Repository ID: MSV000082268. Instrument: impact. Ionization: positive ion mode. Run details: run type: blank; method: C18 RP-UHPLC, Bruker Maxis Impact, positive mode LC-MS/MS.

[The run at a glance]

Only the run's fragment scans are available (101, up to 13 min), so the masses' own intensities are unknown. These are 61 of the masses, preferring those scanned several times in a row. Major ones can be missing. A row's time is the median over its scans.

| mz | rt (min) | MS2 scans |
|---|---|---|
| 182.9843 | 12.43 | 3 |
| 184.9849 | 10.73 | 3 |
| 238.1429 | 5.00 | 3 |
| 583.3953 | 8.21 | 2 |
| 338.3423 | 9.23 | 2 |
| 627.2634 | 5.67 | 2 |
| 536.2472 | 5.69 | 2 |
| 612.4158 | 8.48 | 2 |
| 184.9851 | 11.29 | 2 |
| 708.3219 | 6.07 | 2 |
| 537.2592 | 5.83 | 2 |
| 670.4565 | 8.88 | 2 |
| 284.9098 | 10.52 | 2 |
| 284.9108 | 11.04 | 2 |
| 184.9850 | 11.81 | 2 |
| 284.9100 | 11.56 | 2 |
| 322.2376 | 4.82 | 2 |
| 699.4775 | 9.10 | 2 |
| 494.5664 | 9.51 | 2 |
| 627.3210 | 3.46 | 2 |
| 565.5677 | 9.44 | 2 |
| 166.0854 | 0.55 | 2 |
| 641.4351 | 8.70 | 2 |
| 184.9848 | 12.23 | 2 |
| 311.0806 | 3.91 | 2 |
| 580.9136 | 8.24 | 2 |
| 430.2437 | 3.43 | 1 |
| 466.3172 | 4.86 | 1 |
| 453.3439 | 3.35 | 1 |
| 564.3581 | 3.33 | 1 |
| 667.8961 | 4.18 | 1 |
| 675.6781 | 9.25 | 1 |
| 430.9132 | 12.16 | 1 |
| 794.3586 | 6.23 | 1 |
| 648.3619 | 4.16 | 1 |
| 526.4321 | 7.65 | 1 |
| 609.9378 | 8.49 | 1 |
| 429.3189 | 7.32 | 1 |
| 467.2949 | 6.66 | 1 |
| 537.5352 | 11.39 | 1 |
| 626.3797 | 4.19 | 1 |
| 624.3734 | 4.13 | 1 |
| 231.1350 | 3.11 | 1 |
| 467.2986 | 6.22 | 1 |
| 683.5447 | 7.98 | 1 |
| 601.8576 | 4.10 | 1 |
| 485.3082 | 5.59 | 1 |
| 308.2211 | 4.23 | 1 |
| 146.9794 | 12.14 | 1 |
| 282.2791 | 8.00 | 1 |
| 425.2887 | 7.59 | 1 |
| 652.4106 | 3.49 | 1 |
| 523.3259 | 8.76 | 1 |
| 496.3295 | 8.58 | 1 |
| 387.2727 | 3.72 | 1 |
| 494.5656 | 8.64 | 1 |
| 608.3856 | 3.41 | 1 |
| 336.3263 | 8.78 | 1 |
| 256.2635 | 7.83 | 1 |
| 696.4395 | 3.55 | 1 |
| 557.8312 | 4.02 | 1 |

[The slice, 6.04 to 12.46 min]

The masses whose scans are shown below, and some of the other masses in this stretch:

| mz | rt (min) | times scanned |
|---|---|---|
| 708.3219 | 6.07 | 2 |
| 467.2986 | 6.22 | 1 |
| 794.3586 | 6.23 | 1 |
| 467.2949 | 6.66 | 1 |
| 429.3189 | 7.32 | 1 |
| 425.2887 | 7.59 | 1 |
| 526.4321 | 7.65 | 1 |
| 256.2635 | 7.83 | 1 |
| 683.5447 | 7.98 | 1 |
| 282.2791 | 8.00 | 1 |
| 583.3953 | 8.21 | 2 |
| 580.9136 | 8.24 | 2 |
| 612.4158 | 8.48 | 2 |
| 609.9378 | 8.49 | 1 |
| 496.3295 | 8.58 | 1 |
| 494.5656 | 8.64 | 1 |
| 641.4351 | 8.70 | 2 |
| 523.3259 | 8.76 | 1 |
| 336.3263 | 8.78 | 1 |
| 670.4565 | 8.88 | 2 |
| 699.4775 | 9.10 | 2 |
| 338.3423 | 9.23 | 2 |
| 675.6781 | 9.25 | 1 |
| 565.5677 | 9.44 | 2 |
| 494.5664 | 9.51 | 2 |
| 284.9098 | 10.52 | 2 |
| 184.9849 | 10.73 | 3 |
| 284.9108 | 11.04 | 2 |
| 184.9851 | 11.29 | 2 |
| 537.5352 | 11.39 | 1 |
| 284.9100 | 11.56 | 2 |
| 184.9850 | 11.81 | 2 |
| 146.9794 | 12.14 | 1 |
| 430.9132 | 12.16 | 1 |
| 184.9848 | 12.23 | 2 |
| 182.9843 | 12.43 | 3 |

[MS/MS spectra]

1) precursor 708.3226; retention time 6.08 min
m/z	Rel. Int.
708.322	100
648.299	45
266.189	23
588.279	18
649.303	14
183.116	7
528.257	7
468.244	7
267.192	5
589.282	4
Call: Losses from the precursor: C2H4O2 to 648.299, C6H12O6 to 528.257.

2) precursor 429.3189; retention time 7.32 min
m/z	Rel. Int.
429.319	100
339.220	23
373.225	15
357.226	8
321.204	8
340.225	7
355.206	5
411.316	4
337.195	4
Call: Best ion formula, uncertain: C24H45O6+. This scan alone may not settle the call.

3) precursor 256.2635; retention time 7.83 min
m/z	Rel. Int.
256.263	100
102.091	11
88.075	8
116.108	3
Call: [M+H]+ of C16H33NO; probably Palmitamide, CCCCCCCCCCCCCCCC(N)=O or a near isomer. Class: Fatty Acyls.
Assigned peaks: 88.075 C4H10NO+; 102.091 C5H12NO+; 256.263 precursor

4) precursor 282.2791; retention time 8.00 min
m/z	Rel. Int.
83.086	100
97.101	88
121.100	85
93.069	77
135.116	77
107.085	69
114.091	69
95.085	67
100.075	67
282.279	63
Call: A weak lead: FA 18:1 amide, C18H35NO, [M+H]+.
Assigned peaks: 83.086 C6H11+; 93.069 C7H9+; 95.085 C7H11+; 97.101 C7H13+; 100.075 C5H10NO+; 107.085 C8H11+; 114.091 C6H12NO+; 121.100 C9H13+; 135.116 C10H15+; 282.279 precursor

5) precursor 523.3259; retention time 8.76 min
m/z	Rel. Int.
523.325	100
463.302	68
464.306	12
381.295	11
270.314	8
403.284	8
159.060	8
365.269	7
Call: Tentatively 2,3-diacetyloxypropyl 12-acetyloxyoctadecanoate, CCCCCCC(CCCCCCCCCCC(=O)OCC(COC(C)=O)OC(C)=O)OC(C)=O or a related isomer (C27H48O8, [M+Na]+).
Assigned peaks: 365.269 C22H37O4+; 381.295 C21H42NaO4+; 403.284 C25H39O4+; 463.302 C25H44NaO6+ (loss of C2H4O2); 523.325 precursor
Possible structures for C27H48O8 [M+Na]+ (probability): 0.37 2,3-diacetyloxypropyl 12-acetyloxyoctadecanoate, CCCCCCC(CCCCCCCCCCC(=O)OCC(COC(C)=O)OC(C)=O)OC(C)=O; 0.07 1,3-diacetyloxypropan-2-yl 12-acetyloxyoctadecanoate, CCCCCCC(CCCCCCCCCCC(=O)OC(COC(C)=O)COC(C)=O)OC(C)=O; 0.06 CCCCCCCC(CCCCCCCCCC(=O)OCC(COC(C)=O)OC(C)=O)OC(C)=O; 0.03 2,3-diacetyloxypropyl 3-acetyloxyoctadecanoate, CCCCCCCCCCCCCCCC(CC(=O)OCC(COC(C)=O)OC(C)=O)OC(C)=O; 0.47 other

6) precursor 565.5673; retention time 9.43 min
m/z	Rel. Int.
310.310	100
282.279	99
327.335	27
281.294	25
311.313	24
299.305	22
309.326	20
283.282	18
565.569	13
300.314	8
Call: [M+H]+ of C36H72N2O2; probably N-[2-(hexadecanoylamino)ethyl]octadecanamide, CCCCCCCCCCCCCCCCCC(=O)NCCNC(=O)CCCCCCCCCCCCCCC or a near isomer. Class: Fatty Acyls.
Assigned peaks: 281.294 C18H37N2+; 282.279 C18H36NO+; 299.305 C18H39N2O+; 309.326 C20H41N2+; 310.310 C20H40NO+; 327.335 C20H43N2O+; 565.569 precursor

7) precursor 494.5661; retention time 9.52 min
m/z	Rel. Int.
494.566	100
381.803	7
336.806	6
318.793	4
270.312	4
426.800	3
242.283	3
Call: Likely inorganic or metal-containing ion.

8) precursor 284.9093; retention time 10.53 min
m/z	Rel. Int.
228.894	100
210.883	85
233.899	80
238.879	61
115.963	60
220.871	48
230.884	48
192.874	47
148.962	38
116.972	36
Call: Likely inorganic or metal-containing ion.

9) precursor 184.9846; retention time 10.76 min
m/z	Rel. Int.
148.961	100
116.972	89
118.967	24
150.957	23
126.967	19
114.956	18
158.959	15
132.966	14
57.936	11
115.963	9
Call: Likely inorganic or metal-containing ion.

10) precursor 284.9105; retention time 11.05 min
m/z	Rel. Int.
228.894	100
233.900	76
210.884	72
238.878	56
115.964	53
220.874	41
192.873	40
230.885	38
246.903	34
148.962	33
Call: Likely inorganic or metal-containing ion.

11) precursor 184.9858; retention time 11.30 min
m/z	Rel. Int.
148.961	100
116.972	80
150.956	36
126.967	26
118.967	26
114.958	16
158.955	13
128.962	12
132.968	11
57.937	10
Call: Likely inorganic or metal-containing ion.

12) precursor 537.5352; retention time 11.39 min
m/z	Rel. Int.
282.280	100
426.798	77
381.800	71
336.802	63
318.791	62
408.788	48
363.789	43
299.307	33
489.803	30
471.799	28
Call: Tentatively N-[2-(hexadecanoylamino)ethyl]hexadecanamide, CCCCCCCCCCCCCCCC(=O)NCCNC(=O)CCCCCCCCCCCCCCC or a related isomer (C34H68N2O2, [M+H]+). Some main peaks are unassigned, so the spectrum may be mixed.

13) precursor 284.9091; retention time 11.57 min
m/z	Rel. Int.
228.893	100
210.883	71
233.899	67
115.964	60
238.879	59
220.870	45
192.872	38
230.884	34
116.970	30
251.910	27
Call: Likely inorganic or metal-containing ion.

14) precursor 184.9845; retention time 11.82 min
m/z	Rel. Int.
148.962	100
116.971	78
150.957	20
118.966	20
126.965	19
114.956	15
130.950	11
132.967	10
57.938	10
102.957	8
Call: Likely inorganic or metal-containing ion.

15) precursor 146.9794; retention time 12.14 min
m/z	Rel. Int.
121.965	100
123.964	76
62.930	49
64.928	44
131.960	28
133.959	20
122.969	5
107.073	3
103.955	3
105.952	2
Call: Likely inorganic or metal-containing ion.

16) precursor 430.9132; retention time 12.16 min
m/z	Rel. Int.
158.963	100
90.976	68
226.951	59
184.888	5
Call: Likely salt cluster ion.

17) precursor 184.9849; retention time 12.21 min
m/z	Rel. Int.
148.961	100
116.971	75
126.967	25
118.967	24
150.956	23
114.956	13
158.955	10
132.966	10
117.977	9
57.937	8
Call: Likely inorganic or metal-containing ion.

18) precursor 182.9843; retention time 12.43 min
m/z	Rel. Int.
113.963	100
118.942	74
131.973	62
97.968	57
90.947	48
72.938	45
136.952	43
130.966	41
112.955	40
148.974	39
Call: Likely inorganic or metal-containing ion. This scan alone may not settle the call.

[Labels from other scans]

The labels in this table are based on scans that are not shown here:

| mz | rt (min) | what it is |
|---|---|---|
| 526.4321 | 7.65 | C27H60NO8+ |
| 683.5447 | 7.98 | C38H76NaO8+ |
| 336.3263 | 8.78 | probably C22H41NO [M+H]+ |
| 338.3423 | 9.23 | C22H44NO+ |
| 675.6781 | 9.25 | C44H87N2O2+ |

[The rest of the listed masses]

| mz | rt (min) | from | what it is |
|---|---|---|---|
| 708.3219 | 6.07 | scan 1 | unassigned |
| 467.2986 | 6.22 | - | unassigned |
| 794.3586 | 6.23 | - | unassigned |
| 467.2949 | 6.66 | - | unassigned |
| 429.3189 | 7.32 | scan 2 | tentatively C24H45O6+ |
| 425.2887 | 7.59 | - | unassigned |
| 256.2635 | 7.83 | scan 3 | likely Palmitamide or an isomer, C16H33NO [M+H]+, usually a lab contaminant |
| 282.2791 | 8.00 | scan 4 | tentatively FA 18:1 amide, C18H35NO [M+H]+, usually a lab contaminant |
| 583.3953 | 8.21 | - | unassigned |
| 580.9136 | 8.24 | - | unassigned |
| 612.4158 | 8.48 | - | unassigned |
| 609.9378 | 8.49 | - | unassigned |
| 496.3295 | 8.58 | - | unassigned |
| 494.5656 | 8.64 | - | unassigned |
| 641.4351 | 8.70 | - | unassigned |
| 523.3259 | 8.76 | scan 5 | tentatively 2,3-diacetyloxypropyl 12-acetyloxyoctadecanoate or an isomer, C27H48O8 [M+Na]+ |
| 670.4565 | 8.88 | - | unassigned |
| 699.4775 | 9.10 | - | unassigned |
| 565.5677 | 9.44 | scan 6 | likely N-[2-(hexadecanoylamino)ethyl]octadecanamide or an isomer, C36H72N2O2 [M+H]+, usually a lab contaminant |
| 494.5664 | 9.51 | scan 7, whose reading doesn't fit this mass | unassigned |
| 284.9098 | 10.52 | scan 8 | probably an inorganic or metal-containing ion |
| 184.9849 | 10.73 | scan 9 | probably an inorganic or metal-containing ion |
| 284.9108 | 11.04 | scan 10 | probably an inorganic or metal-containing ion |
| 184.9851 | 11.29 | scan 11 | probably an inorganic or metal-containing ion |
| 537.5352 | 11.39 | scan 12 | tentatively N-[2-(hexadecanoylamino)ethyl]hexadecanamide or an isomer, C34H68N2O2 [M+H]+ (the spectrum may be mixed), usually a lab contaminant |
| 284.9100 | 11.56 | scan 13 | probably an inorganic or metal-containing ion |
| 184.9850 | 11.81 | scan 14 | probably an inorganic or metal-containing ion |
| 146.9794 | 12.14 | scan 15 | probably an inorganic or metal-containing ion |
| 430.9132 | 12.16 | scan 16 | probably a salt cluster ion |
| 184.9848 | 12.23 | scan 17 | probably an inorganic or metal-containing ion |
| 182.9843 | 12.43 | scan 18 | probably an inorganic or metal-containing ion |